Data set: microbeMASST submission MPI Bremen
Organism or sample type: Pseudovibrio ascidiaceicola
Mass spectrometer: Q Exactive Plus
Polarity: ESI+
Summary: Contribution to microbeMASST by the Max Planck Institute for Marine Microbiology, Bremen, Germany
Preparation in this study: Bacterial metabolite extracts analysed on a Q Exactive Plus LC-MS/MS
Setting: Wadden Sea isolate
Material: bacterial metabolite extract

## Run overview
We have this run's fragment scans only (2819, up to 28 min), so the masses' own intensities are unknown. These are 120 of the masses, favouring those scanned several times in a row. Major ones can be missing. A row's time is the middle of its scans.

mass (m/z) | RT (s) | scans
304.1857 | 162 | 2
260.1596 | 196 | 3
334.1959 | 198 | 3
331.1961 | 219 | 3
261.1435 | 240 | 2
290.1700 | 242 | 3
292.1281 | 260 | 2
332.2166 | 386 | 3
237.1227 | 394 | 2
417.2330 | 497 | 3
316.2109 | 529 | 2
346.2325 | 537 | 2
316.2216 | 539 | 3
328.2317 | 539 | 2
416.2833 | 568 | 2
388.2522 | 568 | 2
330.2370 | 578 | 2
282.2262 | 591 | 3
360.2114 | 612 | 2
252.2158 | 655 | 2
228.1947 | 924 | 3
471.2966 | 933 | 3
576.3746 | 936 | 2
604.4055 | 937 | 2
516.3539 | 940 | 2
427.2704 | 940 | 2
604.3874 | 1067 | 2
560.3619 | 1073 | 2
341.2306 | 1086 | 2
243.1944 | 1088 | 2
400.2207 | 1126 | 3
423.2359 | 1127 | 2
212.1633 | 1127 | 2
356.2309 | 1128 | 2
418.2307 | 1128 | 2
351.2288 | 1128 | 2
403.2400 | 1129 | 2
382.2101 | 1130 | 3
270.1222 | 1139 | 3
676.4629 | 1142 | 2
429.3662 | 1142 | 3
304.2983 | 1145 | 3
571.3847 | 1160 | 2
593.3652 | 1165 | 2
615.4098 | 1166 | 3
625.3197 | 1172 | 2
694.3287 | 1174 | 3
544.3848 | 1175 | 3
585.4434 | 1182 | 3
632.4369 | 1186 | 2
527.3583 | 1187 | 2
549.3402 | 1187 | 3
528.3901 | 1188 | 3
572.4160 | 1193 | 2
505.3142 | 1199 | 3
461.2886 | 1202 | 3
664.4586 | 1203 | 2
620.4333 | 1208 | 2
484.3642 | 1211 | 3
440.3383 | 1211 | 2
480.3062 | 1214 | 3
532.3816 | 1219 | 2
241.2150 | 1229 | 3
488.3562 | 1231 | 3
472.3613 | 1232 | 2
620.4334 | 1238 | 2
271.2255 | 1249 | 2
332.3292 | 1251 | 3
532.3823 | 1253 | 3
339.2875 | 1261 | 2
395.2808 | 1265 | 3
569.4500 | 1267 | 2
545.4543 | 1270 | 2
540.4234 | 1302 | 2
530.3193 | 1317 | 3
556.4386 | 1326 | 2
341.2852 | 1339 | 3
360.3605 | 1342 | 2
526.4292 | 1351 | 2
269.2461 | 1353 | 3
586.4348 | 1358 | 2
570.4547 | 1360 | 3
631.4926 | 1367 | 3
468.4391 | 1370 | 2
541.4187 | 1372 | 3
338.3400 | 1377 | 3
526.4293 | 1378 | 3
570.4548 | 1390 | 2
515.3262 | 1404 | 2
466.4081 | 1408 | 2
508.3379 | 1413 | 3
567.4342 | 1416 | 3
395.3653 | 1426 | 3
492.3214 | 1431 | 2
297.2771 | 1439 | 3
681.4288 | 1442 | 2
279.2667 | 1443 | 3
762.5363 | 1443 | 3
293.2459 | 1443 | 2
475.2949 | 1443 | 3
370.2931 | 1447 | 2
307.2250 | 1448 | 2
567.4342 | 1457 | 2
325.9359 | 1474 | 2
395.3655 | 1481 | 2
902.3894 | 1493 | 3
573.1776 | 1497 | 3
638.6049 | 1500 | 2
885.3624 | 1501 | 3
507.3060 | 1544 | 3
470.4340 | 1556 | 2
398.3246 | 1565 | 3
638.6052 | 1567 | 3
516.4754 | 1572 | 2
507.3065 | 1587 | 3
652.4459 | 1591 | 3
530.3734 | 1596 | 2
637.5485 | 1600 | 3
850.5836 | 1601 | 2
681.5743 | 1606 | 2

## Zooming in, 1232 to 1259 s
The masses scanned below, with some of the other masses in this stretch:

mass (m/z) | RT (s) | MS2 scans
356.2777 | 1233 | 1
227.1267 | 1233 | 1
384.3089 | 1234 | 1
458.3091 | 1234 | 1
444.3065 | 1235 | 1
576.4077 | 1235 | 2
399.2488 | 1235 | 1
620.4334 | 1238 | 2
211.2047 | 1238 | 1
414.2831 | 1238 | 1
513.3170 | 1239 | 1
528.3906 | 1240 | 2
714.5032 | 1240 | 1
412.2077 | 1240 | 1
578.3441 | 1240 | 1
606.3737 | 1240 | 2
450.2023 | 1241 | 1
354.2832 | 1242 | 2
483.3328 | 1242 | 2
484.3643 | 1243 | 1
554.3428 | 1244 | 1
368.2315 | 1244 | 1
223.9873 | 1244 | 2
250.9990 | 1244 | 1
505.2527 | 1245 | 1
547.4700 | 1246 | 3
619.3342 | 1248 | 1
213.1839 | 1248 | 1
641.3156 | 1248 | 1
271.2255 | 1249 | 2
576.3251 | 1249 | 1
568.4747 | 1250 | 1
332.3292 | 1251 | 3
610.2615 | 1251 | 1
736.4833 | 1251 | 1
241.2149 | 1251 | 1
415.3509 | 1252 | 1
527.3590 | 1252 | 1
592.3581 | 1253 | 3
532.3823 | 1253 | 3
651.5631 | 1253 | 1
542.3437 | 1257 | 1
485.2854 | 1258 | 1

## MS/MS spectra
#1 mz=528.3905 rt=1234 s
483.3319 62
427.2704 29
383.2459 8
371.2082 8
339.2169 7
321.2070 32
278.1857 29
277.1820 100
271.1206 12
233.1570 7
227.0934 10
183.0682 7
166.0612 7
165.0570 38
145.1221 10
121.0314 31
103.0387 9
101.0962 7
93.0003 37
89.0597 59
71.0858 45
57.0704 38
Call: By mass alone: 145.1221 C8H17O2+, 103.0387 C4H7O3+, 101.0962 C6H13O+, 89.0597 C4H9O2+, 71.0858 C5H11+. Possible markers: 89.0597 (polyethylene glycol unit). No formula scored well. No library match.

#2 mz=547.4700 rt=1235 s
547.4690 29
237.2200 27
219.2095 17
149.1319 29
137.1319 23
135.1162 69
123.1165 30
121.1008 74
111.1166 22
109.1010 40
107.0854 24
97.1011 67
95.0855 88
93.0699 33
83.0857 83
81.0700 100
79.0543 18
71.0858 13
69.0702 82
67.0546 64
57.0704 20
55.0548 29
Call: The ion is C35H63O4+. Class: Glycerolipids.
Peak formulas, by exact mass: 547.4690: C35H63O4+ precursor; 237.2200: C16H29O+; 219.2095: C16H27+; 149.1319: C11H17+; 137.1319: C10H17+; 135.1162: C10H15+; 123.1165: C9H15+; 121.1008: C9H13+; 111.1166: C8H15+; 109.1010: C8H13+; 107.0854: C8H11+; 97.1011: C7H13+; 95.0855: C7H11+; 93.0699: C7H9+; 83.0857: C6H11+; 81.0700: C6H9+; 79.0543: C6H7+; 71.0858: C5H11+; 69.0702: C5H9+; 67.0546: C5H7+; 57.0704: C4H9+; 55.0548: C4H7+

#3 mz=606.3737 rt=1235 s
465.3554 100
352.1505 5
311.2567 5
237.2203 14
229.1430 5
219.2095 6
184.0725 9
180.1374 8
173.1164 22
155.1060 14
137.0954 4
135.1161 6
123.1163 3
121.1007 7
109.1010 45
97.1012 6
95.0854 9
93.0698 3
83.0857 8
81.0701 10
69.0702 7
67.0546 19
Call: The ion is C30H57NO9P+. Class: Glycerophospholipids.
Peak formulas, by exact mass: 465.3554: C28H49O5+; 352.1505: C14H27NO7P+; 311.2567: C19H35O3+; 237.2203: C16H29O+; 229.1430: C12H21O4+; 219.2095: C16H27+; 184.0725: C5H15NO4P+; 180.1374: C11H18NO+; 173.1164: C9H17O3+; 155.1060: C9H15O2+; 137.0954: C9H13O+; 135.1161: C10H15+; 121.1007: C9H13+; 109.1010: C8H13+; 97.1012: C7H13+; 95.0854: C7H11+; 83.0857: C6H11+; 81.0701: C6H9+; 69.0702: C5H9+; 67.0546: C5H7+

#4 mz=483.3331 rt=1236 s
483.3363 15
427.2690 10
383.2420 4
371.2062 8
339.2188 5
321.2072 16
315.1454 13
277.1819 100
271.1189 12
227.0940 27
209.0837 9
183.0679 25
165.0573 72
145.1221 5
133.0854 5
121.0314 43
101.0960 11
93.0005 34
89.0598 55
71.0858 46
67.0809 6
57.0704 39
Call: By mass alone: 133.0854 C6H13O3+, 101.0960 C6H13O+, 89.0598 C4H9O2+, 71.0858 C5H11+, 57.0704 C4H9+. Possible markers: 89.0598 (polyethylene glycol unit). Ranked ion formulas (unconfirmed): C24H51O7S+ 0.08. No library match.

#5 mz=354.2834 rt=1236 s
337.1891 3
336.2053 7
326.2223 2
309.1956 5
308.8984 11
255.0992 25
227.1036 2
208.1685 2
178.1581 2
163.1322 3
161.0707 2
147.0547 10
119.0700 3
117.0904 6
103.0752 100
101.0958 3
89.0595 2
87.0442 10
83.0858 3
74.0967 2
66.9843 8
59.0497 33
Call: Likely formula C17H36O6 ([M+NH4]+, ion C17H40NO6+). Class: Organooxygen compounds.
Structure candidates for C17H36O6 [M+NH4]+, most likely first: CCCCOCCOCCOCOCCOCCOCCCC: 32%; other: 68%
Peak formulas, by exact mass: 117.0904: C6H13O2+; 103.0752: C5H11O2+; 87.0442: C4H7O2+; 59.0497: C3H7O+

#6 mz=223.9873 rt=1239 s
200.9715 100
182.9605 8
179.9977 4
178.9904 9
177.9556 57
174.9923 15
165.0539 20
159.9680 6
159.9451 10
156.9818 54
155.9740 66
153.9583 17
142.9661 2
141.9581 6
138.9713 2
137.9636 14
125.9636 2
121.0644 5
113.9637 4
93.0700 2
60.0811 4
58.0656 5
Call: Likely inorganic or metal-containing ion.

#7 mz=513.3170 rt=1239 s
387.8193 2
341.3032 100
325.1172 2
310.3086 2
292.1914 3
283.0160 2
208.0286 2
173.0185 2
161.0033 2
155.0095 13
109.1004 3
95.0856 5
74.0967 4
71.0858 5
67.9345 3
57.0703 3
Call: Likely the lipid LPG 18:0 (C24H49O9P, [M+H]+).
Peak formulas, by exact mass: 341.3032: C21H41O3+; 155.0095: C3H8O5P+; 95.0856: C7H11+; 71.0858: C5H11+

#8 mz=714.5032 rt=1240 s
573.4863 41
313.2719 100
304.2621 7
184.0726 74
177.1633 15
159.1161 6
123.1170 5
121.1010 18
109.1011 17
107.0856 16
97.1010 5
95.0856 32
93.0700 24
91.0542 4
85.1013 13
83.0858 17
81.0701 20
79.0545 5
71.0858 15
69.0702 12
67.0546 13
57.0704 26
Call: The ion is C39H73NO8P+.
Peak formulas, by exact mass: 573.4863: C37H65O4+; 313.2719: C19H37O3+; 304.2621: C20H34NO+; 184.0726: C5H15NO4P+; 177.1633: C13H21+; 159.1161: C12H15+; 123.1170: C9H15+; 121.1010: C9H13+; 109.1011: C8H13+; 107.0856: C8H11+; 97.1010: C7H13+; 95.0856: C7H11+; 93.0700: C7H9+; 91.0542: C7H7+; 85.1013: C6H13+; 83.0858: C6H11+; 81.0701: C6H9+; 79.0545: C6H7+; 71.0858: C5H11+; 69.0702: C5H9+; 67.0546: C5H7+; 57.0704: C4H9+

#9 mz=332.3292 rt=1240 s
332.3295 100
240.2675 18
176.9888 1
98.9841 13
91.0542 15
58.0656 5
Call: [M]+ of C23H42N: Benzyl-dimethyl-tetradecylammonium, CCCCCCCCCCCCCC[N+](C)(C)Cc1ccccc1, or an isomer much like it. Class: Benzene and substituted derivatives.
Peak formulas, by exact mass: 332.3295: C23H42N+ precursor; 240.2675: C16H34N+ (C7H8 lost); 91.0542: C7H7+; 58.0656: C3H8N+

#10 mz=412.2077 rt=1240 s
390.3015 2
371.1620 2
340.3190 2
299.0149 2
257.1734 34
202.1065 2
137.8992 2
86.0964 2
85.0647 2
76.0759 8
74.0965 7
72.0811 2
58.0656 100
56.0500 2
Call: By mass alone: 76.0759 C3H10NO+, 74.0965 C4H12N+, 58.0656 C3H8N+. Ranked ion formulas (unconfirmed): C17H35NO8P+ 0.20; C22H31NNaO5+ 0.11. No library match.

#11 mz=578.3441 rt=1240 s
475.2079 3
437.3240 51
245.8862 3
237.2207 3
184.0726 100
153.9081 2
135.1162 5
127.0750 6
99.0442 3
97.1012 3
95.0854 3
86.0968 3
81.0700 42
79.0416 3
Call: The ion is C28H53NO9P+.
Peak formulas, by exact mass: 437.3240: C26H45O5+; 184.0726: C5H15NO4P+; 135.1162: C10H15+; 127.0750: C7H11O2+; 81.0700: C6H9+

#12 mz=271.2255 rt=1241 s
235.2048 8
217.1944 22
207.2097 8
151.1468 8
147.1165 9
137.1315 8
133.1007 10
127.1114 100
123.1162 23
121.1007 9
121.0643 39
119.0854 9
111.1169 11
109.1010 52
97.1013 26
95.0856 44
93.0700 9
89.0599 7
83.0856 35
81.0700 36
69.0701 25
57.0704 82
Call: The ion is C16H31O3+.
Peak formulas, by exact mass: 235.2048: C16H27O+ (2 H2O lost); 217.1944: C16H25+ (3 H2O lost); 207.2097: C15H27+ (CH2O2 + H2O lost); 151.1468: C11H19+; 147.1165: C11H15+; 137.1315: C10H17+; 133.1007: C10H13+; 127.1114: C8H15O+; 123.1162: C9H15+; 121.1007: C9H13+; 121.0643: C8H9O+; 119.0854: C9H11+; 111.1169: C8H15+; 109.1010: C8H13+; 97.1013: C7H13+; 95.0856: C7H11+; 93.0700: C7H9+; 83.0856: C6H11+; 81.0700: C6H9+; 69.0701: C5H9+; 57.0704: C4H9+

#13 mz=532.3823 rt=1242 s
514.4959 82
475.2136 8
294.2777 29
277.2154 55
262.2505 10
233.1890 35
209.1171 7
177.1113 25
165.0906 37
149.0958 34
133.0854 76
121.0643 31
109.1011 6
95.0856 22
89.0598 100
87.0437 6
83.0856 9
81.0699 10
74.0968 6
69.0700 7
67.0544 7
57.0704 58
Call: The ion is C28H54NO8+. Class: Benzene and substituted derivatives.
Peak formulas, by exact mass: 294.2777: C19H36NO+; 277.2154: C18H29O2+; 233.1890: C16H25O+; 209.1171: C12H17O3+; 165.0906: C10H13O2+; 149.0958: C10H13O+; 121.0643: C8H9O+; 109.1011: C8H13+; 95.0856: C7H11+; 87.0437: C4H7O2+; 83.0856: C6H11+; 81.0699: C6H9+; 69.0700: C5H9+; 67.0544: C5H7+; 57.0704: C4H9+

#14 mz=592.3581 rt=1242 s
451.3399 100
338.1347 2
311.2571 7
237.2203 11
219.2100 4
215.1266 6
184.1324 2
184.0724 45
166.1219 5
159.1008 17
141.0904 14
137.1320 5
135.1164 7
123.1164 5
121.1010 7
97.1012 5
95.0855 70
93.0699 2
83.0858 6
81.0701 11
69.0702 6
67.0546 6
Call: The ion is C29H55NO9P+.
Peak formulas, by exact mass: 451.3399: C27H47O5+; 311.2571: C19H35O3+; 237.2203: C16H29O+; 219.2100: C16H27+; 215.1266: C11H19O4+; 184.0724: C5H15NO4P+; 166.1219: C10H16NO+; 159.1008: C8H15O3+; 141.0904: C8H13O2+; 137.1320: C10H17+; 135.1164: C10H15+; 123.1164: C9H15+; 121.1010: C9H13+; 97.1012: C7H13+; 95.0855: C7H11+; 83.0858: C6H11+; 81.0701: C6H9+; 69.0702: C5H9+; 67.0546: C5H7+

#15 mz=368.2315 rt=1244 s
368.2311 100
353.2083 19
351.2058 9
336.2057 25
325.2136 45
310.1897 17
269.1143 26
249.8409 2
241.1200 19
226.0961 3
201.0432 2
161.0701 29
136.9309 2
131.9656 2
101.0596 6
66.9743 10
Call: Likely formula C22H29N3O2 ([M+H]+, ion C22H30N3O2+).
Structure candidates for C22H29N3O2 [M+H]+, most likely first: CCCCCCCc1c(C)[nH]c(C=C2N=C(c3ccc[nH]3)C=C2O)c1OC (in silico): 14%; CCCCCCCc1c(C)[nH]c(C=C2N=C(c3ccc[nH]3)C=C2OC)c1O (in silico): 3%; other: 83%
Peak formulas, by exact mass: 368.2311: C22H30N3O2+ precursor; 353.2083: C21H27N3O2+•; 351.2058: C22H27N2O2+ (NH3 lost); 336.2057: C21H26N3O+ (CH4O lost); 325.2136: C20H27N3O+•; 310.1897: C19H24N3O+ (C3H6O lost); 269.1143: C15H15N3O2+•; 241.1200: C14H15N3O+•; 226.0961: C13H12N3O+; 161.0701: C9H9N2O+; 101.0596: C5H9O2+

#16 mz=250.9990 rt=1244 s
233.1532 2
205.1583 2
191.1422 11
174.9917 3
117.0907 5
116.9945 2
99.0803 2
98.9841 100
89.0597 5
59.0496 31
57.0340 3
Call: No formula scored well. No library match.

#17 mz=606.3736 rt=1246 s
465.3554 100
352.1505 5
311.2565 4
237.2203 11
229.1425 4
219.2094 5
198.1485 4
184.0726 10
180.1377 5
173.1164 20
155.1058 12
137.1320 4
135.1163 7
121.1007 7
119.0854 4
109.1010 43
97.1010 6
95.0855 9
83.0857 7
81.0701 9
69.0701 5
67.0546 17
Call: The ion is C30H57NO9P+. Class: Glycerophospholipids.
Peak formulas, by exact mass: 465.3554: C28H49O5+; 352.1505: C14H27NO7P+; 311.2565: C19H35O3+; 237.2203: C16H29O+; 229.1425: C12H21O4+; 219.2094: C16H27+; 184.0726: C5H15NO4P+; 180.1377: C11H18NO+; 173.1164: C9H17O3+; 155.1058: C9H15O2+; 135.1163: C10H15+; 121.1007: C9H13+; 109.1010: C8H13+; 97.1010: C7H13+; 95.0855: C7H11+; 83.0857: C6H11+; 81.0701: C6H9+; 69.0701: C5H9+; 67.0546: C5H7+

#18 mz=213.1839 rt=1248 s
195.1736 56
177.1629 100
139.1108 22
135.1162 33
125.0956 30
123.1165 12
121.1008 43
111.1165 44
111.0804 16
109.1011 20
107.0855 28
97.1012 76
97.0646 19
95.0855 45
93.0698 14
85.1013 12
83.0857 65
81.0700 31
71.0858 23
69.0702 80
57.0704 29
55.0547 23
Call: The ion is C13H25O2+.
Structure candidates, most likely first: 13-Hydroxytridecanoic acid, O=C(O)CCCCCCCCCCCCO as [M+H-H2O]+: 4%; delta-Tridecalactone, CCCCCCCCC1CCCC(=O)O1 as [M+H]+: 4%; 8-hydroxytridecanoic acid, CCCCCC(O)CCCCCCC(=O)O as [M+H-H2O]+: 3%; other: 89%
Peak formulas, by exact mass: 195.1736: C13H23O+ (H2O lost); 177.1629: C13H21+ (2 H2O lost); 139.1108: C9H15O+ (C4H10O lost); 135.1162: C10H15+; 125.0956: C8H13O+ (C5H12O lost); 123.1165: C9H15+ (C4H10O2 lost); 111.1165: C8H15+; 111.0804: C7H11O+; 109.1011: C8H13+; 107.0855: C8H11+; 97.1012: C7H13+; 97.0646: C6H9O+; 95.0855: C7H11+; 93.0698: C7H9+; 85.1013: C6H13+; 83.0857: C6H11+; 81.0700: C6H9+; 71.0858: C5H11+; 69.0702: C5H9+; 57.0704: C4H9+; 55.0547: C4H7+

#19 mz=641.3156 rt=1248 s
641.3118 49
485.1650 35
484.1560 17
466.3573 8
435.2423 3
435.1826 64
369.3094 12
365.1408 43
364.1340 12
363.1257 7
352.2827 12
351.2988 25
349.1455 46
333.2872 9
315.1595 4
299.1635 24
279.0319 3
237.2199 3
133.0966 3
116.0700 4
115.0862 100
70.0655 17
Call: By mass alone: 115.0862 C5H11N2O+, 70.0655 C4H8N+. Possible markers: 70.0655 (proline immonium). No formula scored well. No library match.

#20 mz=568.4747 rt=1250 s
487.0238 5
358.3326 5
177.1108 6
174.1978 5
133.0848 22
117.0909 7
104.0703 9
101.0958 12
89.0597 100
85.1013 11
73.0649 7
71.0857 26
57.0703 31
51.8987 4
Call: [M+NH4]+ of C30H62O8; a weak lead is CCCCCCCCCCCCCCCCOCCOCCOCCOCCOCCOCCOCCO or something close to it.
Peak formulas, by exact mass: 117.0909: C6H13O2+; 101.0958: C6H13O+; 85.1013: C6H13+; 73.0649: C4H9O+; 71.0857: C5H11+; 57.0703: C4H9+

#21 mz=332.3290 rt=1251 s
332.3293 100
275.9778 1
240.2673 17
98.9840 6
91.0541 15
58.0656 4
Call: [M]+ of C23H42N: Benzyl-dimethyl-tetradecylammonium, CCCCCCCCCCCCCC[N+](C)(C)Cc1ccccc1, or an isomer much like it. Class: Benzene and substituted derivatives.
Peak formulas, by exact mass: 332.3293: C23H42N+ precursor; 240.2673: C16H34N+ (C7H8 lost); 91.0541: C7H7+; 58.0656: C3H8N+

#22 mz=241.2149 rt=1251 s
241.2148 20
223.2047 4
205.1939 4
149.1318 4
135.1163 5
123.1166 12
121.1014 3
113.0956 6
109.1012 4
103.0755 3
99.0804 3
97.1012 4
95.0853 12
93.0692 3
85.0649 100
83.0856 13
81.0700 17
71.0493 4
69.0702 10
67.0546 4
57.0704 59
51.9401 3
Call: The ion is C15H29O2+.
Peak formulas, by exact mass: 241.2148: C15H29O2+ precursor; 223.2047: C15H27O+ (H2O lost); 205.1939: C15H25+ (2 H2O lost); 123.1166: C9H15+; 113.0956: C7H13O+; 109.1012: C8H13+; 97.1012: C7H13+; 95.0853: C7H11+; 85.0649: C5H9O+; 83.0856: C6H11+; 81.0700: C6H9+; 69.0702: C5H9+; 67.0546: C5H7+; 57.0704: C4H9+

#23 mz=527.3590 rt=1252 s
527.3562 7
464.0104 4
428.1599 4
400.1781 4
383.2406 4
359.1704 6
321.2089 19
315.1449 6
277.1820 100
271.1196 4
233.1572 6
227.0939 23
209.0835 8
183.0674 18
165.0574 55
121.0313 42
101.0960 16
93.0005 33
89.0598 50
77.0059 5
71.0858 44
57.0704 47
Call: By mass alone: 101.0960 C6H13O+, 89.0598 C4H9O2+, 71.0858 C5H11+. Possible markers: 89.0598 (polyethylene glycol unit). No formula scored well. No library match.

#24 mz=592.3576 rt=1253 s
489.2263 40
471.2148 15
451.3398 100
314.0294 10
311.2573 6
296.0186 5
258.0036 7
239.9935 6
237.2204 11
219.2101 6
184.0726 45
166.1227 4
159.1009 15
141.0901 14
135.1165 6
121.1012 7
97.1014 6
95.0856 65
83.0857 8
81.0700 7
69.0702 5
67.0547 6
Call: The ion is C29H55NO9P+. Class: Glycerophospholipids.
Peak formulas, by exact mass: 451.3398: C27H47O5+; 311.2573: C19H35O3+; 237.2204: C16H29O+; 219.2101: C16H27+; 184.0726: C5H15NO4P+; 166.1227: C10H16NO+; 159.1009: C8H15O3+; 141.0901: C8H13O2+; 135.1165: C10H15+; 121.1012: C9H13+; 97.1014: C7H13+; 95.0856: C7H11+; 83.0857: C6H11+; 81.0700: C6H9+; 69.0702: C5H9+; 67.0547: C5H7+

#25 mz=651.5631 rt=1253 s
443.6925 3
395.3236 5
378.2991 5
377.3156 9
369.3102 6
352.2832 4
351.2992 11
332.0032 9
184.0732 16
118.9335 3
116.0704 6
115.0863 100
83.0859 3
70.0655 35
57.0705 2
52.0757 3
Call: Likely formula C39H74N2O5 ([M+H]+, ion C39H75N2O5+). Class: Carboxylic acids and derivatives.
Structure candidates for C39H74N2O5 [M+H]+, most likely first: CCCCCCCCC=CCCCCCCCC(=O)OC(CCCCCCCCCCCCC)CC(=O)NC(CCCN)C(=O)O (in silico): 12%; CCCCCCCCC=CCCCCCCCC(=O)OC(CCCCCCCC)CCCCCCC(=O)NC(CCCN)C(=O)O: 8%; CCCCCCC=CCCCCCCCC(=O)OC(CCCCCCCCC)CCCCCCCC(=O)NC(CCCN)C(=O)O: 5%; other: 75%
Peak formulas, by exact mass: 378.2991: C23H40NO3+; 377.3156: C23H41N2O2+; 369.3102: C21H41N2O3+; 351.2992: C21H39N2O2+; 116.0704: C5H10NO2+; 115.0863: C5H11N2O+; 70.0655: C4H8N+

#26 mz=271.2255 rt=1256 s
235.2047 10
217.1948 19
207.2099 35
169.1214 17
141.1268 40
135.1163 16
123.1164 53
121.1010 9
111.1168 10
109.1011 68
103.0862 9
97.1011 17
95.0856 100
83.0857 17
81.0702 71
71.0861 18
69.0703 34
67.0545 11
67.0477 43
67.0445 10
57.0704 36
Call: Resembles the [M+H]+ spectrum of 8-hydroxy-8-(3-octyloxiran-2-yl)octanoic acid (CCCCCCCCC1OC1C(O)CCCCCCC(=O)O, m/z 315.2530); the precursor differs by -C2H4O. That gives C16H30O3 ([M+H]+). The scaffold is a hypothesis.
Peak formulas, by exact mass: 235.2047: C16H27O+ (2 H2O lost); 217.1948: C16H25+ (3 H2O lost); 141.1268: C9H17O+; 135.1163: C10H15+; 123.1164: C9H15+; 121.1010: C9H13+; 111.1168: C8H15+; 109.1011: C8H13+; 97.1011: C7H13+; 95.0856: C7H11+; 83.0857: C6H11+; 81.0702: C6H9+; 71.0861: C5H11+; 69.0703: C5H9+; 67.0545: C5H7+; 57.0704: C4H9+

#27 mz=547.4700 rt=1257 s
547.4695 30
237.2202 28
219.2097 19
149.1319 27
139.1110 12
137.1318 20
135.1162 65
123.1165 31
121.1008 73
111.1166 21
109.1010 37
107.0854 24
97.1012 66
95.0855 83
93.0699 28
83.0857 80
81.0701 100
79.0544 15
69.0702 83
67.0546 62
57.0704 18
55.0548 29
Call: The ion is C35H63O4+. Class: Glycerolipids.
Peak formulas, by exact mass: 547.4695: C35H63O4+ precursor; 237.2202: C16H29O+; 219.2097: C16H27+; 149.1319: C11H17+; 139.1110: C9H15O+; 137.1318: C10H17+; 135.1162: C10H15+; 123.1165: C9H15+; 121.1008: C9H13+; 111.1166: C8H15+; 109.1010: C8H13+; 107.0854: C8H11+; 97.1012: C7H13+; 95.0855: C7H11+; 93.0699: C7H9+; 83.0857: C6H11+; 81.0701: C6H9+; 79.0544: C6H7+; 69.0702: C5H9+; 67.0546: C5H7+; 57.0704: C4H9+; 55.0548: C4H7+

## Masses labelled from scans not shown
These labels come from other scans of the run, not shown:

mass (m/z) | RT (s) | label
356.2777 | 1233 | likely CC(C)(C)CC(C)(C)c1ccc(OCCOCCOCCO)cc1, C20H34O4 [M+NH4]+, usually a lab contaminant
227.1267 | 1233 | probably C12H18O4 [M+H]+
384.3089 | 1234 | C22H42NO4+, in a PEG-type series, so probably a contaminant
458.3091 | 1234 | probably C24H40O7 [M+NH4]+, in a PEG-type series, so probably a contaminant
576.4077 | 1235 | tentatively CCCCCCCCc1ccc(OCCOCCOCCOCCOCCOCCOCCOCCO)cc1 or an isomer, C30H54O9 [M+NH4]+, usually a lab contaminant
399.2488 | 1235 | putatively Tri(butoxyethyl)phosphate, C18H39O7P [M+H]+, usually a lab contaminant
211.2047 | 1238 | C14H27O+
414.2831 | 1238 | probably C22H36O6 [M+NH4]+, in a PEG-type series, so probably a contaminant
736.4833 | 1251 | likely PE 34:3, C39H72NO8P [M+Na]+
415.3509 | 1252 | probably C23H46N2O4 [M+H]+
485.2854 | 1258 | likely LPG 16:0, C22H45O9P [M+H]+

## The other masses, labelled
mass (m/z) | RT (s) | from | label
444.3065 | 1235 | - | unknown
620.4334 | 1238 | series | probably an ethoxylated polymer, in a series 44.026 Da apart in neutral mass
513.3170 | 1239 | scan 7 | likely LPG 18:0, C24H49O9P [M+H]+
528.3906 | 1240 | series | probably an ethoxylated polymer, in a series 44.026 Da apart in neutral mass
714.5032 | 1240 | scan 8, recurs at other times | C39H73NO8P+ (perhaps background, or a peak's tail)
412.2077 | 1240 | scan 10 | unknown
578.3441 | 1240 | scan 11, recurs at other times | C28H53NO9P+ (perhaps background, or a peak's tail)
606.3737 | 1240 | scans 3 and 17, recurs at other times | C30H57NO9P+ (perhaps background, or a peak's tail)
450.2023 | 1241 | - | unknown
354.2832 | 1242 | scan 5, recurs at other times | probably C17H36O6 [M+NH4]+ (perhaps background, or a peak's tail)
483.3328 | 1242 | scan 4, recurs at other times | unknown (perhaps background, or a peak's tail)
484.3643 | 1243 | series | probably an ethoxylated polymer, in a series 44.026 Da apart in neutral mass
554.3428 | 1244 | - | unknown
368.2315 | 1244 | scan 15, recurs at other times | probably C22H29N3O2 [M+H]+ (perhaps background, or a peak's tail)
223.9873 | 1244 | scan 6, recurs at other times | probably an inorganic or metal-containing ion (perhaps background, or a peak's tail)
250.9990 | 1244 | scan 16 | unknown
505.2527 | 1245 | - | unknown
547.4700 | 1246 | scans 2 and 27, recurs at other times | C35H63O4+ (perhaps background, or a peak's tail)
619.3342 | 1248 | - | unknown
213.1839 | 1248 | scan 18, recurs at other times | C13H25O2+ (perhaps background, or a peak's tail)
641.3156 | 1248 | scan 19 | unknown
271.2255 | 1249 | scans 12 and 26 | probably C16H30O3 [M+H]+
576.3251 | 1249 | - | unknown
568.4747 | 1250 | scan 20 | tentatively CCCCCCCCCCCCCCCCOCCOCCOCCOCCOCCOCCOCCO or an isomer, C30H62O8 [M+NH4]+, usually a lab contaminant
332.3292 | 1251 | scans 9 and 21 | Benzyl-dimethyl-tetradecylammonium or an isomer, C23H42N [M]+, usually a lab contaminant
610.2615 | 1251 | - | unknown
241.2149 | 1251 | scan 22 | C15H29O2+
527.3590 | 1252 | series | probably an ethoxylated polymer, in a series 44.026 Da apart in neutral mass
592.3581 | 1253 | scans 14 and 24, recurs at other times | C29H55NO9P+ (perhaps background, or a peak's tail)
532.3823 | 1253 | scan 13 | C28H54NO8+, in a PEG-type series, so probably a contaminant
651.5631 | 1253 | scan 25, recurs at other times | probably C39H74N2O5 [M+H]+ (perhaps background, or a peak's tail)
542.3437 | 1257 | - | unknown